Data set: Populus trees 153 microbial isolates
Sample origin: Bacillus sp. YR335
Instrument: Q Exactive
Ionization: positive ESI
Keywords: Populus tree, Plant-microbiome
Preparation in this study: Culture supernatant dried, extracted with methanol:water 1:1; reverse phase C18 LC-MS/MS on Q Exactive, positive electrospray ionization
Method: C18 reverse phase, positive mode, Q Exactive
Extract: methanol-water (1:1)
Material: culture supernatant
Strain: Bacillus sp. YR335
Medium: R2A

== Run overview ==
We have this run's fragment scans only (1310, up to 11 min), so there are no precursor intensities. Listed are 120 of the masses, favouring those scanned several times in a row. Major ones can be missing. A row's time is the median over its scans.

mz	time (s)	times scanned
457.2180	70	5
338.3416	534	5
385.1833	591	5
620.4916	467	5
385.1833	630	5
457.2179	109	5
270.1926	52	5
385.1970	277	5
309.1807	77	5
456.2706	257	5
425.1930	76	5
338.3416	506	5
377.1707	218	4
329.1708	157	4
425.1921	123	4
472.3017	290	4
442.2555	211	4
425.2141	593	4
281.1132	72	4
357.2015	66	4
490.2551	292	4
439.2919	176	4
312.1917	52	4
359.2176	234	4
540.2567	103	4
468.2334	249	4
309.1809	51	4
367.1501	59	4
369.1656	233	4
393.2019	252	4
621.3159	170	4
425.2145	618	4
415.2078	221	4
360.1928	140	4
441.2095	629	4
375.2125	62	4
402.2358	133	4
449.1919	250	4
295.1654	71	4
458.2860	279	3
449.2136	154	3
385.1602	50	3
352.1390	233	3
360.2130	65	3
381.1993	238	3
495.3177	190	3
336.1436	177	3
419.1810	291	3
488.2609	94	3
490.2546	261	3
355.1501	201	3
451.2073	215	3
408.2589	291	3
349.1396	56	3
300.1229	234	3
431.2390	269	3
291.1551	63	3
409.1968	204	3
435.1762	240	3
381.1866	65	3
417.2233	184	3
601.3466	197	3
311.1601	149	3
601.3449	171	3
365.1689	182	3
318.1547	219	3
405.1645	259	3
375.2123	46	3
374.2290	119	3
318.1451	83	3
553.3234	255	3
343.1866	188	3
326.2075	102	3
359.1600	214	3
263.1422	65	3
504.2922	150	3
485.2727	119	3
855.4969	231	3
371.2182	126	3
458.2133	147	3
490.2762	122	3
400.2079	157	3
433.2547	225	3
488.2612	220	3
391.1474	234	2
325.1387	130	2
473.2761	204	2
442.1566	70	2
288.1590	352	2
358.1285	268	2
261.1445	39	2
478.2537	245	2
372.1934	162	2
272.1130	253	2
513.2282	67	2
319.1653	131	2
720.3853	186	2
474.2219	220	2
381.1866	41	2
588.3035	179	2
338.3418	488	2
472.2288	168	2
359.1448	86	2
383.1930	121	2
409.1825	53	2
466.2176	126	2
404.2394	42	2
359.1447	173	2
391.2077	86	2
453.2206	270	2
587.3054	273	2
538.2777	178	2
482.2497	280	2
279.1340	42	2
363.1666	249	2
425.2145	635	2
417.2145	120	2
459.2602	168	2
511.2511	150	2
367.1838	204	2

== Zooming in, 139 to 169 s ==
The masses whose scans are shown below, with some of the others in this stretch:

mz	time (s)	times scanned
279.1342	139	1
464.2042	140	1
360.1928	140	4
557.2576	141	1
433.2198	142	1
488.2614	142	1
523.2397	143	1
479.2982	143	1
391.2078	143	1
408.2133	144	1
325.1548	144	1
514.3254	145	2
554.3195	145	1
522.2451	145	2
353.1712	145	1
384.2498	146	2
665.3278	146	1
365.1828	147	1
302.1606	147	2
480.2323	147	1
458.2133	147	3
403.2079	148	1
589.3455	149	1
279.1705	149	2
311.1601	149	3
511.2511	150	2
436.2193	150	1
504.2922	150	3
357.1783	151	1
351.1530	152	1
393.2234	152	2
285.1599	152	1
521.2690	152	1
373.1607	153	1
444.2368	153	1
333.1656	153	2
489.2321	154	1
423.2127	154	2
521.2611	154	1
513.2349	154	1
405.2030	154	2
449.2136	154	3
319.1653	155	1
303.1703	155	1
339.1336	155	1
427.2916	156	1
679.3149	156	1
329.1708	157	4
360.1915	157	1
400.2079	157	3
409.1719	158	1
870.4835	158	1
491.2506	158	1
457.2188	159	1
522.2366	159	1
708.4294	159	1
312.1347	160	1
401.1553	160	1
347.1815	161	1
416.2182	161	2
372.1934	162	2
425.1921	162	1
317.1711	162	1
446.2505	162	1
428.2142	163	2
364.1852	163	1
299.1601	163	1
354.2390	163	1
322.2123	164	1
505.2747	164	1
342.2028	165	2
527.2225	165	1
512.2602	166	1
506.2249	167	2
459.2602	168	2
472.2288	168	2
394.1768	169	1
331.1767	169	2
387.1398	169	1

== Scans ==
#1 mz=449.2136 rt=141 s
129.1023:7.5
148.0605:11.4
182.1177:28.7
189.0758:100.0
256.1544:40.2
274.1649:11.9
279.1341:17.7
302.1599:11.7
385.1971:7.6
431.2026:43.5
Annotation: Best ion formula, uncertain: C19H33N2O10+.
Peaks: 148.0605: C5H10NO4+; 182.1177: C10H16NO2+; 189.0758: C8H13O5+; 256.1544: C13H22NO4+; 274.1649: C13H24NO5+; 302.1599: C14H24NO6+; 385.1971: C18H29N2O7+; 431.2026: C19H31N2O9+

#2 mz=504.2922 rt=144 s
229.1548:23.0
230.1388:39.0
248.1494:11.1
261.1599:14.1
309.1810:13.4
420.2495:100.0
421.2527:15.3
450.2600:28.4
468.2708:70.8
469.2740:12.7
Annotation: Best ion formula, uncertain: C23H42N3O9+.
Peaks: 229.1548: C11H21N2O3+; 230.1388: C11H20NO4+; 248.1494: C11H22NO5+; 261.1599: C15H21N2O2+; 309.1810: C16H25N2O4+; 420.2495: C22H34N3O5+; 450.2600: C23H36N3O6+; 468.2708: C23H38N3O7+

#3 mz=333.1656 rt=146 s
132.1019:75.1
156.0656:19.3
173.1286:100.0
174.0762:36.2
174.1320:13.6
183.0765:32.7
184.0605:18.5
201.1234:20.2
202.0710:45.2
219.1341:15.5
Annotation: Likely formula C14H24N2O7 ([M+H]+, ion C14H25N2O7+).
Peaks: 132.1019: C6H14NO2+; 156.0656: C7H10NO3+; 173.1286: C8H17N2O2+; 174.0762: C7H12NO4+; 183.0765: C8H11N2O3+; 184.0605: C8H10NO4+; 201.1234: C9H17N2O3+; 202.0710: C8H12NO5+; 219.1341: C9H19N2O4+

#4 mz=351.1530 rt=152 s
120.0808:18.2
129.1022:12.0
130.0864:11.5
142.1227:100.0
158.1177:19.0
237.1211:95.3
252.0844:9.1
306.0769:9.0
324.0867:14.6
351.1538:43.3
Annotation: Likely formula C15H24N2O6 ([M+Na]+, ion C15H24N2NaO6+). This scan alone may not settle the call.
Peaks: 130.0864: C6H12NO2+; 142.1227: C8H16NO+; 158.1177: C8H16NO2+; 237.1211: C10H18N2NaO3+; 252.0844: C10H15NNaO5+; 351.1538: precursor

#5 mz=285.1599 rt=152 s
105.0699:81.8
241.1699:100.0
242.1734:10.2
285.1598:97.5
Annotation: Composition C17H21N2O2+; not identified further.
Peaks: 105.0699: C8H9+; 241.1699: C16H21N2+; 285.1598: precursor

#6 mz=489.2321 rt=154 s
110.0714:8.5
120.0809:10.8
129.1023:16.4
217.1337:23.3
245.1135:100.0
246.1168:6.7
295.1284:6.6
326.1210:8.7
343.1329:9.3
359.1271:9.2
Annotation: Likely formula C22H34N4O7 ([M+Na]+, ion C22H34N4NaO7+). Another ion of the same compound would help confirm this.
Peaks: 110.0714: C5H8N3+; 217.1337: C13H17N2O+; 245.1135: C10H17N2O5+; 295.1284: C14H19N2O5+; 326.1210: C13H21NNaO7+

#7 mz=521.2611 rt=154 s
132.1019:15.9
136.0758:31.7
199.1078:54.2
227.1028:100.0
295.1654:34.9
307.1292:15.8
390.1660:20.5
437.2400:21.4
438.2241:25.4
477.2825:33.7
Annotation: Likely formula C25H36N4O8 ([M+H]+, ion C25H37N4O8+). Likely class: Polypeptides.
Peaks: 132.1019: C6H14NO2+; 136.0758: C8H10NO+; 199.1078: C9H15N2O3+; 227.1028: C10H15N2O4+; 295.1654: C15H23N2O4+; 307.1292: C15H19N2O5+; 390.1660: C19H24N3O6+; 437.2400: C21H33N4O6+; 438.2241: C21H32N3O7+

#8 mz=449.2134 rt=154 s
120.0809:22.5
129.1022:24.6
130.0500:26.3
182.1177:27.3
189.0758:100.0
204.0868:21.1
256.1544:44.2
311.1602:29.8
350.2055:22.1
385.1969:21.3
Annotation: Best ion formula, uncertain: C19H33N2O10+. This scan alone may not settle the call.
Peaks: 130.0500: C5H8NO3+; 182.1177: C10H16NO2+; 189.0758: C8H13O5+; 204.0868: C8H14NO5+; 256.1544: C13H22NO4+; 311.1602: C15H23N2O5+; 385.1969: C18H29N2O7+

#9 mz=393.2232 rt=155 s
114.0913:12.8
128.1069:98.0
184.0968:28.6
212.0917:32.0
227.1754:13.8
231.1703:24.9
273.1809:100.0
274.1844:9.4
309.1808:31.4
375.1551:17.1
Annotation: Best ion formula, uncertain: C17H33N2O8+.
Peaks: 114.0913: C6H12NO+; 128.1069: C7H14NO+; 184.0968: C9H14NO3+; 212.0917: C10H14NO4+; 227.1754: C12H23N2O2+; 231.1703: C11H23N2O3+; 273.1809: C13H25N2O4+; 309.1808: C16H25N2O4+

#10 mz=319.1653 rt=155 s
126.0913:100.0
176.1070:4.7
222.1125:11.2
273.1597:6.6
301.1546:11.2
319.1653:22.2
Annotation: Likely formula C17H22N2O4 ([M+H]+, ion C17H23N2O4+).
Peaks: 126.0913: C7H12NO+; 176.1070: C11H14NO+; 222.1125: C12H16NO3+; 273.1597: C16H21N2O2+; 301.1546: C17H21N2O3+; 319.1653: precursor

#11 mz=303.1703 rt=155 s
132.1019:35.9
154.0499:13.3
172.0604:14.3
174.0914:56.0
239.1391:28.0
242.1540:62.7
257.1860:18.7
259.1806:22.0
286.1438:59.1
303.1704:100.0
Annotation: Composition C17H23N2O3+; not identified further.
Peaks: 132.1019: C6H14NO2+; 154.0499: C7H8NO3+; 174.0914: C11H12NO+; 239.1391: C12H19N2O3+; 242.1540: C16H20NO+; 259.1806: C16H23N2O+; 286.1438: C17H20NO3+; 303.1704: precursor

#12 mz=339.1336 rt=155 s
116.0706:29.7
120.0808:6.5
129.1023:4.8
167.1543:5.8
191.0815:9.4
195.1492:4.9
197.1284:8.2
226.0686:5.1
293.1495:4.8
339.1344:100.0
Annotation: Best ion formula, uncertain: C19H19N2O4+. This scan alone may not settle the call.
Peaks: 116.0706: C5H10NO2+; 191.0815: C10H11N2O2+; 339.1344: precursor

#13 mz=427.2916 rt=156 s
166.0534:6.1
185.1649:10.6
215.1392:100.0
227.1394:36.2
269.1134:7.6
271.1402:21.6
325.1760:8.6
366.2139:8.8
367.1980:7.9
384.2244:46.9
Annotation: Likely formula C21H38N4O5 ([M+H]+, ion C21H39N4O5+).
Peaks: 185.1649: C10H21N2O+; 215.1392: C10H19N2O3+; 227.1394: C11H19N2O3+; 269.1134: C12H17N2O5+; 271.1402: C11H19N4O4+; 325.1760: C16H25N2O5+

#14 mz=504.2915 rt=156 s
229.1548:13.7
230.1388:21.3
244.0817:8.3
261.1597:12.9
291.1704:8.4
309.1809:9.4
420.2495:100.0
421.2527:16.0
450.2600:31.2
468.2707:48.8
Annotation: Best ion formula, uncertain: C23H42N3O9+.
Peaks: 229.1548: C11H21N2O3+; 230.1388: C11H20NO4+; 244.0817: C10H14NO6+; 261.1597: C15H21N2O2+; 309.1809: C16H25N2O4+; 420.2495: C22H34N3O5+; 450.2600: C23H36N3O6+; 468.2707: C23H38N3O7+

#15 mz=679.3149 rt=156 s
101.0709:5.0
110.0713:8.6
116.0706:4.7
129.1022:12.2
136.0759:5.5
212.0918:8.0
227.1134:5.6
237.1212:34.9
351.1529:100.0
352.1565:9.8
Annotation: Appears at about the same time as scan 4, and the two masses fit one molecule, C15H24N2O6, as [M+Na]+ there and [2M+Na]+ here. From this scan alone: Fragments with one fitting formula: 136.0759 C8H10NO+, 110.0713 C5H8N3+. No confident formula. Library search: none.

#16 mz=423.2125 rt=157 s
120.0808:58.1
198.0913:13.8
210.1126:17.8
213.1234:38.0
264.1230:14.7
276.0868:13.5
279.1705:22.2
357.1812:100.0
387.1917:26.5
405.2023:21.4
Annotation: Likely formula C21H30N2O7 ([M+H]+, ion C21H31N2O7+).
Peaks: 198.0913: C13H12NO+; 210.1126: C11H16NO3+; 213.1234: C10H17N2O3+; 264.1230: C14H18NO4+; 276.0868: C14H14NO5+; 279.1705: C15H23N2O3+; 357.1812: C20H25N2O4+; 387.1917: C21H27N2O5+; 405.2023: C21H29N2O6+

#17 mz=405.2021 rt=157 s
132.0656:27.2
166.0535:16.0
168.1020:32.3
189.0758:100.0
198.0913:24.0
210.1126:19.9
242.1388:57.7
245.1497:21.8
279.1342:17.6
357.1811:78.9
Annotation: Likely formula C21H28N2O6 ([M+H]+, ion C21H29N2O6+).
Peaks: 132.0656: C5H10NO3+; 166.0535: C11H6N2+•; 168.1020: C9H14NO2+; 189.0758: C8H13O5+; 198.0913: C13H12NO+; 210.1126: C11H16NO3+; 242.1388: C12H20NO4+; 245.1497: C11H21N2O4+; 279.1342: C14H19N2O4+; 357.1811: C20H25N2O4+

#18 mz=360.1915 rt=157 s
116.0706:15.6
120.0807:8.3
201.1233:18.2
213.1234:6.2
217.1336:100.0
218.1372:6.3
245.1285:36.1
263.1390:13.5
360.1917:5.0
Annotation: Reads as calcium adduct ion (CaC15H32N2O5+).

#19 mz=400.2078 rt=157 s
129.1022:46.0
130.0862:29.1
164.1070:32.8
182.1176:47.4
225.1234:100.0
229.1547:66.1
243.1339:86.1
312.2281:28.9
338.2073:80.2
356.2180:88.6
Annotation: Likely formula C18H29N3O7 ([M+H]+, ion C18H30N3O7+). This scan alone may not settle the call.
Peaks: 130.0862: C6H12NO2+; 164.1070: C10H14NO+; 182.1176: C10H16NO2+; 225.1234: C11H17N2O3+; 229.1547: C11H21N2O3+; 243.1339: C11H19N2O4+; 312.2281: C16H30N3O3+; 338.2073: C17H28N3O4+; 356.2180: C17H30N3O5+

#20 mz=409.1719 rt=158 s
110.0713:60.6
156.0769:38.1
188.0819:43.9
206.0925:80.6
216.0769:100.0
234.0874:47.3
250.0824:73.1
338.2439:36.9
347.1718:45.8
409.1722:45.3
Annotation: Best ion formula, uncertain: C18H25N4O7+. May be an in-source fragment.
Peaks: 110.0713: C5H8N3+; 156.0769: C6H10N3O2+; 188.0819: C10H10N3O+; 206.0925: C10H12N3O2+; 216.0769: C11H10N3O2+; 234.0874: C11H12N3O3+; 250.0824: C11H12N3O4+; 347.1718: C17H23N4O4+; 409.1722: precursor

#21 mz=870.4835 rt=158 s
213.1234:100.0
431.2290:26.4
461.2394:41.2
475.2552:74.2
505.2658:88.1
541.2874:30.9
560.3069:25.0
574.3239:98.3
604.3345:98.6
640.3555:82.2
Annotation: No confident formula. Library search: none.

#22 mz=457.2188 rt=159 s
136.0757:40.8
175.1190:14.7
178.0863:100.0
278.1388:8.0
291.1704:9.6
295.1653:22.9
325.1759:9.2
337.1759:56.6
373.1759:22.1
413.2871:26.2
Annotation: Likely formula C21H32N2O9 ([M+H]+, ion C21H33N2O9+).
Peaks: 136.0757: C8H10NO+; 178.0863: C10H12NO2+; 278.1388: C15H20NO4+; 291.1704: C16H23N2O3+; 295.1653: C15H23N2O4+; 325.1759: C16H25N2O5+; 337.1759: C17H25N2O5+; 373.1759: C20H25N2O5+

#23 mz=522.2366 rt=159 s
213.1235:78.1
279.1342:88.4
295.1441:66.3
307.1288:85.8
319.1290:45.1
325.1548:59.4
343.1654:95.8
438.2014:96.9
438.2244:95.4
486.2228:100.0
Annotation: No confident formula. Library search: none.

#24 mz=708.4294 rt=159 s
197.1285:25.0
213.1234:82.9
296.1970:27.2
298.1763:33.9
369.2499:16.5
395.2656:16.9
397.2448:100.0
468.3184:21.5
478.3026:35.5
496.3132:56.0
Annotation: [M+H]+ of C34H57N7O9; probably CC(C)C(NC(=O)C(NC(=O)C1CCCN1C(=O)C(N)C(C)O)C(C)C)C(=O)NC(C(=O)N1CCCC1C(=O)N1CCCC1C(=O)O)C(C)C or a near isomer.
Peaks: 197.1285: C10H17N2O2+; 213.1234: C10H17N2O3+; 296.1970: C15H26N3O3+; 298.1763: C14H24N3O4+; 496.3132: C24H42N5O6+

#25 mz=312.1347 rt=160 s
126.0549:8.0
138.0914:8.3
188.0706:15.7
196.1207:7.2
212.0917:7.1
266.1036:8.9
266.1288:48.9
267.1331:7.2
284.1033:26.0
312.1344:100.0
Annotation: Likely formula C17H17N3O3 ([M+H]+, ion C17H18N3O3+).
Peaks: 126.0549: C6H8NO2+; 138.0914: C8H12NO+; 188.0706: C11H10NO2+; 266.1288: C16H16N3O+; 284.1033: C15H14N3O3+; 312.1344: precursor

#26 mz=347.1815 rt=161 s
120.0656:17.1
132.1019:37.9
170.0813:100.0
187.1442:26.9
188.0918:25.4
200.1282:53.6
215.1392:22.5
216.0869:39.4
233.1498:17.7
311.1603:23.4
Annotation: Likely formula C15H26N2O7 ([M+H]+, ion C15H27N2O7+).
Peaks: 132.1019: C6H14NO2+; 170.0813: C8H12NO3+; 187.1442: C9H19N2O2+; 188.0918: C8H14NO4+; 200.1282: C10H18NO3+; 215.1392: C10H19N2O3+; 216.0869: C9H14NO5+; 233.1498: C10H21N2O4+; 311.1603: C15H23N2O5+

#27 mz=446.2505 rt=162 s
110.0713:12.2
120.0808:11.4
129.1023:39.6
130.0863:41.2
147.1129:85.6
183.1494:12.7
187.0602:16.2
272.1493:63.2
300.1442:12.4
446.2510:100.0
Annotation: Fragments with one fitting formula: 147.1129 C6H15N2O2+, 130.0863 C6H12NO2+, 110.0713 C5H8N3+. Formula candidates: C20H36N3O8+, score 0.14. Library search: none.

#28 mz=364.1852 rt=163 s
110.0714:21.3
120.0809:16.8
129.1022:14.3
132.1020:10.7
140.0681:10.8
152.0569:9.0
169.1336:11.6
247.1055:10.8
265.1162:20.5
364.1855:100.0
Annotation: Likely formula C16H27N3O5 ([M+Na]+, ion C16H27N3NaO5+). This scan alone may not settle the call.
Peaks: 110.0714: C5H8N3+; 132.1020: C6H14NO2+; 140.0681: C5H11NNaO2+; 169.1336: C9H17N2O+; 247.1055: C11H16N2NaO3+; 265.1162: C11H18N2NaO4+; 364.1855: precursor

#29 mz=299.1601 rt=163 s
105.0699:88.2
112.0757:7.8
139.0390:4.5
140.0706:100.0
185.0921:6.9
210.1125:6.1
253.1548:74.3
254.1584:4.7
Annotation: Likely formula C14H22N2O5 ([M+H]+, ion C14H23N2O5+).
Peaks: 105.0699: C8H9+; 112.0757: C6H10NO+; 139.0390: C7H7O3+; 140.0706: C7H10NO2+; 185.0921: C8H13N2O3+; 210.1125: C11H16NO3+; 253.1548: C13H21N2O3+

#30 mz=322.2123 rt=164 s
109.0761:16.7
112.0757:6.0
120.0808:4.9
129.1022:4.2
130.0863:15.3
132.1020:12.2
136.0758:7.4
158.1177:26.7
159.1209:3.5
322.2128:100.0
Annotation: Composition C17H28N3O3+; not identified further. Likely class: Carboxylic acids and derivatives.
Peaks: 109.0761: C6H9N2+; 112.0757: C6H10NO+; 130.0863: C6H12NO2+; 132.1020: C6H14NO2+; 136.0758: C8H10NO+; 158.1177: C8H16NO2+; 322.2128: precursor

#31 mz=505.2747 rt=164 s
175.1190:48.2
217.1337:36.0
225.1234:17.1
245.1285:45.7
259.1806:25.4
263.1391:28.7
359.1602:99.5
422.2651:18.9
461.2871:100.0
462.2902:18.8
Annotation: Best ion formula, uncertain: C24H37N6O6+. This scan alone may not settle the call.
Peaks: 175.1190: C6H15N4O2+; 217.1337: C13H17N2O+; 225.1234: C11H17N2O3+; 245.1285: C14H17N2O2+; 259.1806: C16H23N2O+; 263.1391: C14H19N2O3+; 359.1602: C19H23N2O5+; 422.2651: C22H36N3O5+; 461.2871: C23H37N6O4+

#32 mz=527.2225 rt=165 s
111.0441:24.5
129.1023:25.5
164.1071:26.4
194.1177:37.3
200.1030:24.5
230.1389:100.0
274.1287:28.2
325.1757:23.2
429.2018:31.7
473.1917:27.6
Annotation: Mass differences fit 3 H2O to 473.1917. Fragments with one fitting formula: 164.1071 C10H14NO+, 111.0441 C6H7O2+. Formula candidates: C24H35N2O11+, score 0.39. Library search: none.

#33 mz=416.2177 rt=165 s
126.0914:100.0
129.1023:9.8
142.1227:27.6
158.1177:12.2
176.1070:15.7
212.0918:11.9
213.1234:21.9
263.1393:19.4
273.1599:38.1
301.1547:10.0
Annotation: Best ion formula, uncertain: C20H31N3NaO5+. Another ion of the same compound would help confirm this.
Peaks: 126.0914: C7H12NO+; 142.1227: C8H16NO+; 158.1177: C8H16NO2+; 176.1070: C11H14NO+; 212.0918: C10H14NO4+; 213.1234: C10H17N2O3+; 263.1393: C14H19N2O3+; 273.1599: C16H21N2O2+; 301.1547: C17H21N2O3+

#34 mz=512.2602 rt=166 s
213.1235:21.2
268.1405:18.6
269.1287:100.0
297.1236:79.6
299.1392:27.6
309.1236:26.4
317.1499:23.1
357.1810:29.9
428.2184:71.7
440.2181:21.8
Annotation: No confident formula. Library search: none.

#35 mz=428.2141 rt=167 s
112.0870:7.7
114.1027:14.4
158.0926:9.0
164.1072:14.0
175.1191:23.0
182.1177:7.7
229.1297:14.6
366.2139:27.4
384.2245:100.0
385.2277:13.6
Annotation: Mass differences fit CO2 to 384.2245. Fragments with one fitting formula: 164.1072 C10H14NO+, 158.0926 C6H12N3O2+, 114.1027 C5H12N3+, 112.0870 C5H10N3+. Formula candidates: C18H30N5O7+, score 0.21. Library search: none.

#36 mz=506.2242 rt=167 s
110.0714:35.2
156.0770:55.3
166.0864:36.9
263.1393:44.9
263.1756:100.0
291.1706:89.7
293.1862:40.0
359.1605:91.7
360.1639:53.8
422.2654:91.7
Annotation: Likely formula C23H31N5O8 ([M+H]+, ion C23H32N5O8+). This scan alone may not settle the call.
Peaks: 110.0714: C5H8N3+; 156.0770: C6H10N3O2+; 166.0864: C9H12NO2+; 263.1393: C14H19N2O3+; 263.1756: C15H23N2O2+; 291.1706: C16H23N2O3+; 293.1862: C16H25N2O3+; 359.1605: C19H23N2O5+; 360.1639: C14H24N4O7+•
Ranked candidates for C23H31N5O8 [M+H]+: CC(=O)NC(CO)C(=O)NC(CC(N)=O)C(=O)N1CCCC1C(=O)NC(Cc1ccccc1)C(=O)O (in silico) 13%; none of these 87%

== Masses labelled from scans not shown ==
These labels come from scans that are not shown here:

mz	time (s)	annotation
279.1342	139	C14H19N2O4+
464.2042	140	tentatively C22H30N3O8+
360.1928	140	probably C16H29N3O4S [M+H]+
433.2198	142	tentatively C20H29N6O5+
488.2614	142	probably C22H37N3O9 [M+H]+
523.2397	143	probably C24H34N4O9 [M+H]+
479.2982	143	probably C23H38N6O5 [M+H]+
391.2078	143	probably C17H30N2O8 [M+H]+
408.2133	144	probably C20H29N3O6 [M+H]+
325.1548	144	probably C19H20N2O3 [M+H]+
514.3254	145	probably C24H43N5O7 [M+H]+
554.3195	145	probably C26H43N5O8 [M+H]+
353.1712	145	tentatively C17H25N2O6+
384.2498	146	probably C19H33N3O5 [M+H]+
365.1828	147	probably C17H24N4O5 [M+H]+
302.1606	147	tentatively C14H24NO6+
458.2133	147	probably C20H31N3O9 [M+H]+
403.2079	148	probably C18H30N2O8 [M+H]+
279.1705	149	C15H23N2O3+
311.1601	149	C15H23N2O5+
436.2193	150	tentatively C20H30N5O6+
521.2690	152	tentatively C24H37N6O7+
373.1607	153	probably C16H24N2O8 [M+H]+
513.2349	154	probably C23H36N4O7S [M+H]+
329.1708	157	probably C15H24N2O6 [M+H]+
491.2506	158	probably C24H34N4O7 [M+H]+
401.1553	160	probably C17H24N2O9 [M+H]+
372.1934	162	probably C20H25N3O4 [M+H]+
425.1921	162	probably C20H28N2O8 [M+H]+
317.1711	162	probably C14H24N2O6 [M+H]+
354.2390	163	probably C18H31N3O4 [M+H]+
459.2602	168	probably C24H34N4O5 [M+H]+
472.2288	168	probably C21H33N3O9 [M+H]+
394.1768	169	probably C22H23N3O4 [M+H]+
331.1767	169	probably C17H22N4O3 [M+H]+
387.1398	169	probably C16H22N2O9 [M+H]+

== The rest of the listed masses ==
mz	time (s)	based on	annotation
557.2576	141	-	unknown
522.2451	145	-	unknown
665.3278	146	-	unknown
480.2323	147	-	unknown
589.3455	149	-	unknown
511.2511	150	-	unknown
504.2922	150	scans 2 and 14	tentatively C23H42N3O9+
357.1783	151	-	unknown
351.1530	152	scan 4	probably C15H24N2O6 [M+Na]+
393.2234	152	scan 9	tentatively C17H33N2O8+
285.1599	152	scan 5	C17H21N2O2+
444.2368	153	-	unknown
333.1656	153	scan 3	probably C14H24N2O7 [M+H]+
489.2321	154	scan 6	probably C22H34N4O7 [M+Na]+
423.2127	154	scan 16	probably C21H30N2O7 [M+H]+
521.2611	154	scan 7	probably C25H36N4O8 [M+H]+
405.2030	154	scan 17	probably C21H28N2O6 [M+H]+
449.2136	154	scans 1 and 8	tentatively C19H33N2O10+
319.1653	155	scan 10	probably C17H22N2O4 [M+H]+
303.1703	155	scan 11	C17H23N2O3+
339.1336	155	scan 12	tentatively C19H19N2O4+
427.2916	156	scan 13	probably C21H38N4O5 [M+H]+
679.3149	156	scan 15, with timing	probably [2M+Na]+ of the molecule that gives 351.1530 (C15H24N2O6)
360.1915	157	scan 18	probably a calcium adduct ion
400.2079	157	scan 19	probably C18H29N3O7 [M+H]+
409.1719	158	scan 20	tentatively C18H25N4O7+
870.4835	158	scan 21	unknown
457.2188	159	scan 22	probably C21H32N2O9 [M+H]+
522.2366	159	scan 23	unknown
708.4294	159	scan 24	likely CC(C)C(NC(=O)C(NC(=O)C1CCCN1C(=O)C(N)C(C)O)C(C)C)C(=O)NC(C(=O)N1CCCC1C(=O)N1CCCC1C(=O)O)C(C)C or an isomer, C34H57N7O9 [M+H]+
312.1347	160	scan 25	probably C17H17N3O3 [M+H]+
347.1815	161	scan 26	probably C15H26N2O7 [M+H]+
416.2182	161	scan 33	tentatively C20H31N3NaO5+
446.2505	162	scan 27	unknown
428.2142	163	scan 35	unknown
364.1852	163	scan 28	probably C16H27N3O5 [M+Na]+
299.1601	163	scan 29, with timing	probably [M+H-H2O]+ of the molecule that gives 317.1711 (C14H24N2O6)
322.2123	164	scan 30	C17H28N3O3+
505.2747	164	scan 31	tentatively C24H37N6O6+
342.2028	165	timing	probably [M+H]+ of the molecule that gives 364.1852 (C16H27N3O5)
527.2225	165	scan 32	unknown
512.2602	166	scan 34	unknown
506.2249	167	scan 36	probably C23H31N5O8 [M+H]+

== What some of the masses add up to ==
- At 152 s, 2 masses probably come from one molecule, C15H24N2O6: 351.1530 [M+Na]+ and 679.3149 [2M+Na]+.
- At 162 s, 2 masses probably come from one molecule, C14H24N2O6: 317.1711 [M+H]+ and 299.1601 [M+H-H2O]+.
- At 163 s, 2 masses probably come from one molecule, C16H27N3O5: 364.1852 [M+Na]+ and 342.2028 [M+H]+.